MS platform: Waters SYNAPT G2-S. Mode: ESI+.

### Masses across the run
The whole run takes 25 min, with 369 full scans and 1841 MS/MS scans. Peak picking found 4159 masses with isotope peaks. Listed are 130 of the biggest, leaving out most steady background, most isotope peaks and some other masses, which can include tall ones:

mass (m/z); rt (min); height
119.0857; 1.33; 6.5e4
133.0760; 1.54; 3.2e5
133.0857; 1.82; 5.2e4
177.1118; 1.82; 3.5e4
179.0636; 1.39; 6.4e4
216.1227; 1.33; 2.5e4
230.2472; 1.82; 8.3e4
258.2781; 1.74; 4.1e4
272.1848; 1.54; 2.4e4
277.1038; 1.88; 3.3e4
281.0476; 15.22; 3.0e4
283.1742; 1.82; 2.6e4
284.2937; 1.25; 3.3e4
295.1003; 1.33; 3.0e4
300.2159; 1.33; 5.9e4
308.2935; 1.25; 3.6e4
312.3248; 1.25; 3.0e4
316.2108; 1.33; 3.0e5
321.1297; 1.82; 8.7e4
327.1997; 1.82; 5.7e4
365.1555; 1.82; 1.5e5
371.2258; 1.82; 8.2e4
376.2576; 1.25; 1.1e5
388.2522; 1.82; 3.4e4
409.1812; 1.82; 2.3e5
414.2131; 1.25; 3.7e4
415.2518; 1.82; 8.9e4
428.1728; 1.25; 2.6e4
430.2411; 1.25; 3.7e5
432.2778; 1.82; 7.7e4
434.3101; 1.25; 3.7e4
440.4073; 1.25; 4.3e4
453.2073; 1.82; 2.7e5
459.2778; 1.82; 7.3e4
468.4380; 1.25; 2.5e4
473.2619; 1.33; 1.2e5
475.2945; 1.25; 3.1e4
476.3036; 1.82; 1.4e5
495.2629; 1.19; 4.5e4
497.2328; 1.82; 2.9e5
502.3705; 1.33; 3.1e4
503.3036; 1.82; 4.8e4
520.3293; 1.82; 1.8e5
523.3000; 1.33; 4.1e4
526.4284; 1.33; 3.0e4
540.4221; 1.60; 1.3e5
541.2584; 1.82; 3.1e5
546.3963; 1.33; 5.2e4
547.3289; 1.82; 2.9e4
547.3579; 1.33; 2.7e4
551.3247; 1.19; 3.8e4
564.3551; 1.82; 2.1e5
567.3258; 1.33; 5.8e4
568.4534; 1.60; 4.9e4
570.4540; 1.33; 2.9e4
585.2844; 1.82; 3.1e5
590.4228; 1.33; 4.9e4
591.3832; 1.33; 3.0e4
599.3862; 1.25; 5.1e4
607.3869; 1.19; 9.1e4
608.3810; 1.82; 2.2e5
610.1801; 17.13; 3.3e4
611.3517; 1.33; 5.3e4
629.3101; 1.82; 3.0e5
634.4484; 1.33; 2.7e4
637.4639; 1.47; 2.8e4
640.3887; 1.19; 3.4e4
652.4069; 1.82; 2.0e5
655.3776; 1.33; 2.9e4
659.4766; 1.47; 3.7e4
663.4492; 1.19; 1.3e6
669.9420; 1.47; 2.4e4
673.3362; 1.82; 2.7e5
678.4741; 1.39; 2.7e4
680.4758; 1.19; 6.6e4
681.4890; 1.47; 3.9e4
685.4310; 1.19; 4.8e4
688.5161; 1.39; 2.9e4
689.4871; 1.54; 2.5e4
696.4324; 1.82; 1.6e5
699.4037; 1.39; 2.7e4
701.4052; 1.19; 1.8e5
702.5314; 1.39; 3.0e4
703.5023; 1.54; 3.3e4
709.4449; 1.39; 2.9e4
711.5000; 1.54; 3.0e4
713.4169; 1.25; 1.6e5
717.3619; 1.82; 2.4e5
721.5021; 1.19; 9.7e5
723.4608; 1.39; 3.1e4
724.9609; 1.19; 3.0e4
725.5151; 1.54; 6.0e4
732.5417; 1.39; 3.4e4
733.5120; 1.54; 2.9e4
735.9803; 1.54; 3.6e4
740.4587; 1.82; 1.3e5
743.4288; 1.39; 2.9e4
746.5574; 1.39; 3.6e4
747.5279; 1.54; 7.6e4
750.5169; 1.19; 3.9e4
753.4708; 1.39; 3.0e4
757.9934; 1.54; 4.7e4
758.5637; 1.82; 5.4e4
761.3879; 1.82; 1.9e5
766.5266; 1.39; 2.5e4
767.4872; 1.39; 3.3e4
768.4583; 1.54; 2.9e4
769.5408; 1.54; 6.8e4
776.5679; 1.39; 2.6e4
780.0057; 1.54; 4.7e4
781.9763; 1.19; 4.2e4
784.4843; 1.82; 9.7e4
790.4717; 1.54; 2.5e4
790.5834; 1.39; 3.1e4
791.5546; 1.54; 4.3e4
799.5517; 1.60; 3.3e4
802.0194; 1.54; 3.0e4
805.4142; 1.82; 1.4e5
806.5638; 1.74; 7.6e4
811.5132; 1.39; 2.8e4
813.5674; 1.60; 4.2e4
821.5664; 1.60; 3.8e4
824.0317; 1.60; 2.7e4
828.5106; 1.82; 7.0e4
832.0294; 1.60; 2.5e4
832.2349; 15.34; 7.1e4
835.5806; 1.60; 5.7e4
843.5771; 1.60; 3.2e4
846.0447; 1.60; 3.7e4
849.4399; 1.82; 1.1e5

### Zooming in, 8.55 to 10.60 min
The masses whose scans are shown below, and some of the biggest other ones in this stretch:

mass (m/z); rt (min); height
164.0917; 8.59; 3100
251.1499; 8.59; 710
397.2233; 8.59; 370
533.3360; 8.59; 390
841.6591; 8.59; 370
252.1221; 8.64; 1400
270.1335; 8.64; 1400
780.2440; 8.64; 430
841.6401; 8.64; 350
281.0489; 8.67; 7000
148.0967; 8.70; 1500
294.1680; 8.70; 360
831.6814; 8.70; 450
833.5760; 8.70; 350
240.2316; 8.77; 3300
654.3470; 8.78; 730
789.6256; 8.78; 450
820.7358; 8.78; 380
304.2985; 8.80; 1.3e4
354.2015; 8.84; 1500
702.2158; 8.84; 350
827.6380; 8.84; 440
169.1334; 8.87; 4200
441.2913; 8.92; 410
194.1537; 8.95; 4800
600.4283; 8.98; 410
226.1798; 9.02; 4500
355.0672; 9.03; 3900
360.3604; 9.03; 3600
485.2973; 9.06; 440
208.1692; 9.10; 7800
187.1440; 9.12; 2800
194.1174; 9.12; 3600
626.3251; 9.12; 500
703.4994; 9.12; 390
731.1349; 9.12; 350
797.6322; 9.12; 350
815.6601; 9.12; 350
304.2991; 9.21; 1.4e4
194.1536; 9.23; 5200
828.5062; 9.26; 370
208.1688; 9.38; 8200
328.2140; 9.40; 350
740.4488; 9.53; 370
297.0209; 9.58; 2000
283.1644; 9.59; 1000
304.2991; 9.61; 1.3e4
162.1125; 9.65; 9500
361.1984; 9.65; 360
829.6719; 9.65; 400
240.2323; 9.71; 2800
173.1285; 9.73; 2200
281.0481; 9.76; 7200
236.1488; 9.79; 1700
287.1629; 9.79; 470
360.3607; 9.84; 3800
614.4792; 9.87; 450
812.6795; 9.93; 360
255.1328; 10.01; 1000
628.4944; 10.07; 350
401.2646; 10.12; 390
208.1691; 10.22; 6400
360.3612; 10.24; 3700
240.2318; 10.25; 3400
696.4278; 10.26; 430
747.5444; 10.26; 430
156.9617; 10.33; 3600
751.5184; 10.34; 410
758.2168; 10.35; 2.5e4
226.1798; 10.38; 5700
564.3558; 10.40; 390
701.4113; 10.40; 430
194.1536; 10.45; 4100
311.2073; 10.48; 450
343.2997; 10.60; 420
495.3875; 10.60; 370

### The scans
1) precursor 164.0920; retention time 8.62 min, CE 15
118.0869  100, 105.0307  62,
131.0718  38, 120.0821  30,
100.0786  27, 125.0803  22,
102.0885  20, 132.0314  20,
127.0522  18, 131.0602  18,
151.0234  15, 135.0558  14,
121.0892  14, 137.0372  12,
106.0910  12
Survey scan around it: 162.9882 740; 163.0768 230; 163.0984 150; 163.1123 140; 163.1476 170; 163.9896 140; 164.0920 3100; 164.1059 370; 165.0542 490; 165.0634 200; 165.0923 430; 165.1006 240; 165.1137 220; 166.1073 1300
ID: Ion formula probably C6H14NO4+. Much of the strong signal is not assigned to this ion.

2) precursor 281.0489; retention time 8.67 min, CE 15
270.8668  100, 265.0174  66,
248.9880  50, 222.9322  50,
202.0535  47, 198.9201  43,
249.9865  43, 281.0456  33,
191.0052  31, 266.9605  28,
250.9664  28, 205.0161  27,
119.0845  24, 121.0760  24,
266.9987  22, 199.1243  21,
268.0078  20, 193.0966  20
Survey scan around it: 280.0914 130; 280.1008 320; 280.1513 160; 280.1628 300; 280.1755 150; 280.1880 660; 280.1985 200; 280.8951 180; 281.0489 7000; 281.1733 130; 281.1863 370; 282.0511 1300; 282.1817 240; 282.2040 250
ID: No formula scored well. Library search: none.

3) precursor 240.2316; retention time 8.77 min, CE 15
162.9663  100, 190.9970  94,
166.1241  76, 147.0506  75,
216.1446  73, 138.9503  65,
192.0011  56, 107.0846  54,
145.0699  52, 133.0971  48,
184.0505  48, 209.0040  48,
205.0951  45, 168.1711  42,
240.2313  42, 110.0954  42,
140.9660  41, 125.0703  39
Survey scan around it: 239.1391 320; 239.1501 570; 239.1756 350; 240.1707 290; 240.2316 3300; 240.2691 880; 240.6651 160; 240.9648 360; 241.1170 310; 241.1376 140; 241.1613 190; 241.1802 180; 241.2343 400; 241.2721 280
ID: Ion formula probably C15H30NO+. Much of the strong signal is not assigned to this ion. The spectrum may be mixed.

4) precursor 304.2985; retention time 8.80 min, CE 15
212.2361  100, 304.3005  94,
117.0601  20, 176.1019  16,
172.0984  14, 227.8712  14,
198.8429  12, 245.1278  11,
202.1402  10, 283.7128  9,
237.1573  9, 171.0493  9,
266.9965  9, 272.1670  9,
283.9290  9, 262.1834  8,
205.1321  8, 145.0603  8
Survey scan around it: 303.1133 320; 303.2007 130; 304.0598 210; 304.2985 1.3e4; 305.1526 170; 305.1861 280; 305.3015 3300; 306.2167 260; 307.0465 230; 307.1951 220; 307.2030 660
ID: Tentatively Benzododecinium, CCCCCCCCCCCC[N+](C)(C)Cc1ccccc1 or a related isomer (C21H38N, [M]+).
Annotated peaks: 304.3005 C21H38N+ (precursor) | 212.2361 C14H30N+ (C7H8 lost)

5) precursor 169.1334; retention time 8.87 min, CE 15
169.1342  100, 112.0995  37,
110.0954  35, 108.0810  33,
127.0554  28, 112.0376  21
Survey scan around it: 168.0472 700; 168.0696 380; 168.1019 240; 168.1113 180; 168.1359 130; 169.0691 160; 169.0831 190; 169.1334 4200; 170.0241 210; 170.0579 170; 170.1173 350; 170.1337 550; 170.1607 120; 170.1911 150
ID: Likely formula C9H16N2O ([M+H]+, ion C9H17N2O+).

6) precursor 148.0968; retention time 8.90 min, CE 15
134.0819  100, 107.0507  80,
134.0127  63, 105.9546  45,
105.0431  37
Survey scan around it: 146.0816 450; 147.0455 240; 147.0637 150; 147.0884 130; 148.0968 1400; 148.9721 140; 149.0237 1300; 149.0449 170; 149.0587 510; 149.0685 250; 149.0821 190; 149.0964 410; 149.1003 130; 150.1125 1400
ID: Ion formula probably C6H14NO3+. The spectrum may be mixed.

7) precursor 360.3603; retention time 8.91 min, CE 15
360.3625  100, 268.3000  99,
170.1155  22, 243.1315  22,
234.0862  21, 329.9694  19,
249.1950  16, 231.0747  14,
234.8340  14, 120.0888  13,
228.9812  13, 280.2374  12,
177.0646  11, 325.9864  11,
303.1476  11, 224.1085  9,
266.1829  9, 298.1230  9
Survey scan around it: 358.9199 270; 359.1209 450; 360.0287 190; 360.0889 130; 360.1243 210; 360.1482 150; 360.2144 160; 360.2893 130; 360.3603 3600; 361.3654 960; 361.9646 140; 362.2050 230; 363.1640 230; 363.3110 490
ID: Tentatively Cetalkonium, CCCCCCCCCCCCCCCC[N+](C)(C)Cc1ccccc1 or a related isomer (C25H46N, [M]+).

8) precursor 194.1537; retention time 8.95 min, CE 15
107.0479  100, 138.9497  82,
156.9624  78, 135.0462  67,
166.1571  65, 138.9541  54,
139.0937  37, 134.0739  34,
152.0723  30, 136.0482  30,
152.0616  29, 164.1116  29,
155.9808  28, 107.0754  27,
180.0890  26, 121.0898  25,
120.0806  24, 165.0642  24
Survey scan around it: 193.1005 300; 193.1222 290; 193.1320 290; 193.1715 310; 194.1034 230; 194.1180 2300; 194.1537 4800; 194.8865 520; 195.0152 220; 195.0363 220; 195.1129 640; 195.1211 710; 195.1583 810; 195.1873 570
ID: Ion formula probably C12H20NO+. Much of the strong signal is not assigned to this ion.

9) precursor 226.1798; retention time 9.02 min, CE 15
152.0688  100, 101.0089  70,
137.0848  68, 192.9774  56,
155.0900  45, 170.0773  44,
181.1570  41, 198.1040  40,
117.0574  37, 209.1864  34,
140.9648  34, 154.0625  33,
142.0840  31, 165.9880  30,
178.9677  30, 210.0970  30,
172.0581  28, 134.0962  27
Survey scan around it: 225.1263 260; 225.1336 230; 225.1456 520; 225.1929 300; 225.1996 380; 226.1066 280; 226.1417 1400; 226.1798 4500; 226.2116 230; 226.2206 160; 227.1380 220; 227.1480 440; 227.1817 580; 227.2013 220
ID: Ion formula probably C13H24NO2+. Much of the strong signal is not assigned to this ion. The spectrum may be mixed.

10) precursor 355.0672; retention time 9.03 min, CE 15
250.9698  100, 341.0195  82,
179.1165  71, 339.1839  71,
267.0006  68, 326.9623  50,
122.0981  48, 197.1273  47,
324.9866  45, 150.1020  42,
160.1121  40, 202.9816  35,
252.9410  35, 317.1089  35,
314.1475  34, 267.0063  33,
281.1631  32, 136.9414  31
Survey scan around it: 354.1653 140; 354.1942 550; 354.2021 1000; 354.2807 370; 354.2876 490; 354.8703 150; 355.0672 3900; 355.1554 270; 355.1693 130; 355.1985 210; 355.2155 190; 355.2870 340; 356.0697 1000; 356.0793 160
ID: Small ions: 160.1121 C11H14N+. No formula scored well. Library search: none.

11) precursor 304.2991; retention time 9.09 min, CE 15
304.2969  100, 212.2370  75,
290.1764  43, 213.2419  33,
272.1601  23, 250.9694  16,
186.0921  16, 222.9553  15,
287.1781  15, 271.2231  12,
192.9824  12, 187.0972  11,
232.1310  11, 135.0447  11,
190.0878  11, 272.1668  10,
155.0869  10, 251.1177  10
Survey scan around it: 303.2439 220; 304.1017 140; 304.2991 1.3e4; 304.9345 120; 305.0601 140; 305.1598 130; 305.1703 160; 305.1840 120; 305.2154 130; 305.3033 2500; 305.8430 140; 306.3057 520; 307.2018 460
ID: [M]+ of C21H38N; probably Benzododecinium, CCCCCCCCCCCC[N+](C)(C)Cc1ccccc1 or a near isomer. Much of the strong signal is not assigned to this ion.

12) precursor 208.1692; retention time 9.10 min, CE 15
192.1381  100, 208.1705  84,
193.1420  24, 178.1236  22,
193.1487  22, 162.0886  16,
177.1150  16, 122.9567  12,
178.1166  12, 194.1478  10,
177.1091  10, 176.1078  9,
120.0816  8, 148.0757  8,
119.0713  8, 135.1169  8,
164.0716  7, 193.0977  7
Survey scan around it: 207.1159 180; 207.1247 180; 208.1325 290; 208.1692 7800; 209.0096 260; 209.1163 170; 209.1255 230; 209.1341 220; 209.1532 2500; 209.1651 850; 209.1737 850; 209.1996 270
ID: Ion formula probably C13H22NO+.
Structure candidates for C13H21NO [M+H]+, most likely first: CC(C)(C)c1ccc(O)c(C(C)(C)C)n1 (in silico): 14% | something else: 86%
Annotated peaks: 208.1705 C13H22NO+ (precursor) | 192.1381 C12H18NO+ (CH4 lost) | 178.1236 C11H16NO+ (C2H6 lost) | 135.1169 C10H15+ (C3H7NO lost) | 120.0816 C8H10N+ (C5H12O lost)

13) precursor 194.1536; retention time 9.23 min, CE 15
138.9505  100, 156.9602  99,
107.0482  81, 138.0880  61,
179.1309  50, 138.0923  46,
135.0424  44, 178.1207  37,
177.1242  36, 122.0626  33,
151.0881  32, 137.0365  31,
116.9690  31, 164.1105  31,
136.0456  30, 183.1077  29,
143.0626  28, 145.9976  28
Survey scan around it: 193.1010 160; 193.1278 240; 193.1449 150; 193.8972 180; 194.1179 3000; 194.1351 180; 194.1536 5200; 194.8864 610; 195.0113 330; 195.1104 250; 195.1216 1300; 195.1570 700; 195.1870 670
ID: Ion formula probably C12H20NO+. Much of the strong signal is not assigned to this ion. The spectrum may be mixed.

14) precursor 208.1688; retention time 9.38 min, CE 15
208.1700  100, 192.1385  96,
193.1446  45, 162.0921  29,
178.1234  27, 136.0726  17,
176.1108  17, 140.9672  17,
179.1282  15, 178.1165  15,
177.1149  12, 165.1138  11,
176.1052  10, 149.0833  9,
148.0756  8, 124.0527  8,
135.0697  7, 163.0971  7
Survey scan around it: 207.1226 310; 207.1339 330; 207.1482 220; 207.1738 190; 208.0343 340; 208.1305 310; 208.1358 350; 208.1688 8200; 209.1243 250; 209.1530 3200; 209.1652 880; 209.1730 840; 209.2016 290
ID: Ion formula probably C13H22NO+. This scan alone may not settle the call.

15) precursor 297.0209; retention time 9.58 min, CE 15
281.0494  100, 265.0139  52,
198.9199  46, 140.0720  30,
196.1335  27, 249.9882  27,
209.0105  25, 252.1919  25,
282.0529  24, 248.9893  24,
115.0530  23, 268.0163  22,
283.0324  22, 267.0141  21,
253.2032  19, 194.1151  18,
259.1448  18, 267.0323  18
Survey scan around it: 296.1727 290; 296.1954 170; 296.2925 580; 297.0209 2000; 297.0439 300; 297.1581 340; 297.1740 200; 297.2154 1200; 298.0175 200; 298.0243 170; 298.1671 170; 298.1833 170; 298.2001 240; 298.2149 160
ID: No formula scored well. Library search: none. The spectrum may be mixed.

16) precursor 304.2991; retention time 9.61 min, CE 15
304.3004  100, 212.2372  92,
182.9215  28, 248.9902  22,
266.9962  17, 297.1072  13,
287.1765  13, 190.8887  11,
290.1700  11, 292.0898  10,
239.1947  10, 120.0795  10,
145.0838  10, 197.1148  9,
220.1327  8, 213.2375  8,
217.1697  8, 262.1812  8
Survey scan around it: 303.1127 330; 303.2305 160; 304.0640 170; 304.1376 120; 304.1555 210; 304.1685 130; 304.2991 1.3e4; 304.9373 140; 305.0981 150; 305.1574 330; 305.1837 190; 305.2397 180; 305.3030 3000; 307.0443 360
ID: Tentatively Benzododecinium, CCCCCCCCCCCC[N+](C)(C)Cc1ccccc1 or a related isomer (C21H38N, [M]+).

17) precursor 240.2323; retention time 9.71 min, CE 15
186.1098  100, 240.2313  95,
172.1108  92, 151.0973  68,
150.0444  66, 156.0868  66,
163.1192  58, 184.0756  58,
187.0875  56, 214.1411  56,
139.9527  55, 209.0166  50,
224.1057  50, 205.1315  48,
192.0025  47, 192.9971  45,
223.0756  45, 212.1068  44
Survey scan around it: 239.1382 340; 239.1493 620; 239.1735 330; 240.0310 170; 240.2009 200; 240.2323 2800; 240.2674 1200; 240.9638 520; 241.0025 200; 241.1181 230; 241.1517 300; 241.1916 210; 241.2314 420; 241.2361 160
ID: No formula scored well. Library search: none. The spectrum may be mixed.

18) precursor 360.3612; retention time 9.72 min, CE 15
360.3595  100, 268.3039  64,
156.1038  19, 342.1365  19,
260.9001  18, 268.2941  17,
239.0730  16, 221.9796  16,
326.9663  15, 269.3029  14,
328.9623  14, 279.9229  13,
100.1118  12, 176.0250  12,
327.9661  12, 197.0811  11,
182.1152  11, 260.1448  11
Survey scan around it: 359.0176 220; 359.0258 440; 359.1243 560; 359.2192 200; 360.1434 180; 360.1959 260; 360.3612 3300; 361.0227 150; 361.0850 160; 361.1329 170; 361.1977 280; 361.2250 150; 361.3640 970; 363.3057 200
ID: Ion formula C25H46N+; adduct and structure open. This scan alone may not settle the call. Much of the strong signal is not assigned to this ion.

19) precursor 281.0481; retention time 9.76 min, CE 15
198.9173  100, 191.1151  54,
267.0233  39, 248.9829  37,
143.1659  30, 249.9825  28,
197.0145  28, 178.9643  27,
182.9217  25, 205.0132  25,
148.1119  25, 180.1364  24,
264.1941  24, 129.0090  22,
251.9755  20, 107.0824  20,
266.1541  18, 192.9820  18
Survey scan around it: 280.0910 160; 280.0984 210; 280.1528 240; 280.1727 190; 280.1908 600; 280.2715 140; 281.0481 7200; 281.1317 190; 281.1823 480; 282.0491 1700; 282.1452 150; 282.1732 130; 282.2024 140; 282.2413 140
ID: No formula scored well. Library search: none.

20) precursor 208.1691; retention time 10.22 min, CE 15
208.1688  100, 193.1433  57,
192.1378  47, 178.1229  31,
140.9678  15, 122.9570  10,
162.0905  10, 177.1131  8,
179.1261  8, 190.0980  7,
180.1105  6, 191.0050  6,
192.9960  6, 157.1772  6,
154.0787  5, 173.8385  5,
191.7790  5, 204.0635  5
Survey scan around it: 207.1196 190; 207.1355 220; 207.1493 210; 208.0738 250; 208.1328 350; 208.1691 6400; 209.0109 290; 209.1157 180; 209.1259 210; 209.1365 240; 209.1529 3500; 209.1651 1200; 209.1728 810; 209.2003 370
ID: Ion formula probably C13H22NO+.

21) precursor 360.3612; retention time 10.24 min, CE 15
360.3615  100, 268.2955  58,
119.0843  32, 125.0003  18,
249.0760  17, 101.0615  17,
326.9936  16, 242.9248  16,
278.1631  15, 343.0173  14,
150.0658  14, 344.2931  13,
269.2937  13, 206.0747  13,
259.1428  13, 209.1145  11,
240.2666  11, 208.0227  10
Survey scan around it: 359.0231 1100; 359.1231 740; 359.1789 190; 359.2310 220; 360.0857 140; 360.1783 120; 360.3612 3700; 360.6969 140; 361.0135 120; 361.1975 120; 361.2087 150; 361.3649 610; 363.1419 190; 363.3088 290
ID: Ion formula probably C25H46N+. Much of the strong signal is not assigned to this ion.

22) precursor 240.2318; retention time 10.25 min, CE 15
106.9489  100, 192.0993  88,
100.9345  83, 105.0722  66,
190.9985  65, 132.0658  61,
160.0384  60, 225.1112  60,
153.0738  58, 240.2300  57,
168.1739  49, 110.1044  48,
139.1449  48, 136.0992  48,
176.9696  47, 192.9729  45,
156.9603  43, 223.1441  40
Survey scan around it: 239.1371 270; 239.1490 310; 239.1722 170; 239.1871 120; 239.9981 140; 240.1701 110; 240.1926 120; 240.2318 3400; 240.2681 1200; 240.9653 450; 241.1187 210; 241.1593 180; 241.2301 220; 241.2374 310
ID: Small ions: 168.1739 C11H22N+. No formula scored well. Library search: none. The spectrum may be mixed.

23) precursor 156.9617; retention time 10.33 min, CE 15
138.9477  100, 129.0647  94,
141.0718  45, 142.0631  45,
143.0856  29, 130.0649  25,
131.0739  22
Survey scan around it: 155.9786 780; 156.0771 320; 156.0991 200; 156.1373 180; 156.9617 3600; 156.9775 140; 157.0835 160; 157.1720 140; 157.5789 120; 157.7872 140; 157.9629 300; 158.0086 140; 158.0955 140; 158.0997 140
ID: No formula scored well. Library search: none.

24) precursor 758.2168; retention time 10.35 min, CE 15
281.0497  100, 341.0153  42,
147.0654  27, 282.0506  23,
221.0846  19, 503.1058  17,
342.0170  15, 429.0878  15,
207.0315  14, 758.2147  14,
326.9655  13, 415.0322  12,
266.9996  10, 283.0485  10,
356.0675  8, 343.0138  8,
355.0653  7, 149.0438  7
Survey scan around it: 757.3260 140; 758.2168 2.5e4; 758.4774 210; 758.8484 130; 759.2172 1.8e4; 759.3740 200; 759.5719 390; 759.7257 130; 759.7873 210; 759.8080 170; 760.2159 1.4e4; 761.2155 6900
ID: Reads as siloxane background ion.

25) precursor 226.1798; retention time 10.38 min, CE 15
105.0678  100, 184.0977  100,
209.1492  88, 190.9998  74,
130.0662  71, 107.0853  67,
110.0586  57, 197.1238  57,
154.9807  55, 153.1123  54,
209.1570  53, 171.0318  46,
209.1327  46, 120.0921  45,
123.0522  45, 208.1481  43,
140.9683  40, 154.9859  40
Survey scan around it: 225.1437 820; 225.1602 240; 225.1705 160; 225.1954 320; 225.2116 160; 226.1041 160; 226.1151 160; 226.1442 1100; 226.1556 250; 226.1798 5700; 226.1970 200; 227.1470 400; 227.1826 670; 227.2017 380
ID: Ion formula probably C13H24NO2+. Much of the strong signal is not assigned to this ion.

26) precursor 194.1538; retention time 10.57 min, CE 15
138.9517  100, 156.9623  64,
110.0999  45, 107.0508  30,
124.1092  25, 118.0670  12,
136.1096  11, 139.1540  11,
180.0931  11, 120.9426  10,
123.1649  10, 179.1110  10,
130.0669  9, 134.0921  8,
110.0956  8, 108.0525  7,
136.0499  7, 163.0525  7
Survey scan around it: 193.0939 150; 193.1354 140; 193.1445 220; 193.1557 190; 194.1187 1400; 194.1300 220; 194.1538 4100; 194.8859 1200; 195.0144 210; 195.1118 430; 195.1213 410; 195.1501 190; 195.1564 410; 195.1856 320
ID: No formula scored well. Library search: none.

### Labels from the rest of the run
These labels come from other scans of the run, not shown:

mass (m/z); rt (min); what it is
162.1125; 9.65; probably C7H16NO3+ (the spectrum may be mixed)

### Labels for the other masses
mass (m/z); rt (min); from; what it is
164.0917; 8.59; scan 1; tentatively C6H14NO4+ (the spectrum may be mixed)
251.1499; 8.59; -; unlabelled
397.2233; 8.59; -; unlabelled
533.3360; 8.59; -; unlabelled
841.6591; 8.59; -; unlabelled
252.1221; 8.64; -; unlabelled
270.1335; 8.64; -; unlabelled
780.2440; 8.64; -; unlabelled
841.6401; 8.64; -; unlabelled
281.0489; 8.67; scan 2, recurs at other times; unlabelled (perhaps background, or a peak's tail)
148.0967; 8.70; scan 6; tentatively C6H14NO3+ (the spectrum may be mixed)
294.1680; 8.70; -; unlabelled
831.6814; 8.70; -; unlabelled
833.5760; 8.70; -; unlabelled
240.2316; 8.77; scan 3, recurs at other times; tentatively C15H30NO+ (the spectrum may be mixed) (perhaps background, or a peak's tail)
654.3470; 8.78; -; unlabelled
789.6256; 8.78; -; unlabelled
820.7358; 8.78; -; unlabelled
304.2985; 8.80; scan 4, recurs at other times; tentatively Benzododecinium or an isomer, C21H38N [M]+, usually a lab contaminant (perhaps background, or a peak's tail)
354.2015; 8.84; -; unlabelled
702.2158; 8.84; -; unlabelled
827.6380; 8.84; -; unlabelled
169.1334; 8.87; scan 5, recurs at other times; probably C9H16N2O [M+H]+ (perhaps background, or a peak's tail)
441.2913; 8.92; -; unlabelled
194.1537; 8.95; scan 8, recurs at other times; tentatively C12H20NO+ (the spectrum may be mixed) (perhaps background, or a peak's tail)
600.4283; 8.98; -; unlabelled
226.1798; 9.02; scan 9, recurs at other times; tentatively C13H24NO2+ (the spectrum may be mixed) (perhaps background, or a peak's tail)
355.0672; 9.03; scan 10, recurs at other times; unlabelled (perhaps background, or a peak's tail)
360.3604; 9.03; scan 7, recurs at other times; tentatively Cetalkonium or an isomer, C25H46N [M]+, usually a lab contaminant (perhaps background, or a peak's tail)
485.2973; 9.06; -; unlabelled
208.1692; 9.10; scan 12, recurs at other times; tentatively C13H22NO+ (perhaps background, or a peak's tail)
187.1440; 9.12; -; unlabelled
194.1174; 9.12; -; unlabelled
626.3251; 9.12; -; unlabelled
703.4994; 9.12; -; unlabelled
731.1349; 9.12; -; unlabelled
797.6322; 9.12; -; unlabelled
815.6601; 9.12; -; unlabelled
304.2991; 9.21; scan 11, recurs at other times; likely Benzododecinium or an isomer, C21H38N [M]+ (the spectrum may be mixed), usually a lab contaminant (perhaps background, or a peak's tail)
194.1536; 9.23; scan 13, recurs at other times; tentatively C12H20NO+ (the spectrum may be mixed) (perhaps background, or a peak's tail)
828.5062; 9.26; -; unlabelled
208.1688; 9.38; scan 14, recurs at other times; tentatively C13H22NO+ (perhaps background, or a peak's tail)
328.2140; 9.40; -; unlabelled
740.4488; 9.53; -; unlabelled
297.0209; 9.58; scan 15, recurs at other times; unlabelled (perhaps background, or a peak's tail)
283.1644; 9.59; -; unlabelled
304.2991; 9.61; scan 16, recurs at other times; tentatively Benzododecinium or an isomer, C21H38N [M]+, usually a lab contaminant (perhaps background, or a peak's tail)
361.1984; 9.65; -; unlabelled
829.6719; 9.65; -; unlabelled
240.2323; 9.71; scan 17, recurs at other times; unlabelled (perhaps background, or a peak's tail)
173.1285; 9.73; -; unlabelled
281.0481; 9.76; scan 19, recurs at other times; unlabelled (perhaps background, or a peak's tail)
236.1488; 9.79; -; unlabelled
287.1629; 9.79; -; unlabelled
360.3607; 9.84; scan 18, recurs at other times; probably C25H46N+ (the spectrum may be mixed) (perhaps background, or a peak's tail)
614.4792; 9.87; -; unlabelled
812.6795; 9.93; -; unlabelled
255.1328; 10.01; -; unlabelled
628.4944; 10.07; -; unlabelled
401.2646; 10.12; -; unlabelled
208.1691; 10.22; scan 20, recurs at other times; tentatively C13H22NO+ (perhaps background, or a peak's tail)
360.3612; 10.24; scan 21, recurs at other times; tentatively C25H46N+ (the spectrum may be mixed) (perhaps background, or a peak's tail)
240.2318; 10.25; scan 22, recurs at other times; unlabelled (perhaps background, or a peak's tail)
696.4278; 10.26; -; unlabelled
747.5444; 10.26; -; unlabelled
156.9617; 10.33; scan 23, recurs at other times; unlabelled (perhaps background, or a peak's tail)
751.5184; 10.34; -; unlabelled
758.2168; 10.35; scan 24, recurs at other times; probably a siloxane background ion (perhaps background, or a peak's tail)
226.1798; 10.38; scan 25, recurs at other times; tentatively C13H24NO2+ (the spectrum may be mixed) (perhaps background, or a peak's tail)
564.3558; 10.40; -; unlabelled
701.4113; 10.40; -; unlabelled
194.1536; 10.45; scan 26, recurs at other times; unlabelled (perhaps background, or a peak's tail)
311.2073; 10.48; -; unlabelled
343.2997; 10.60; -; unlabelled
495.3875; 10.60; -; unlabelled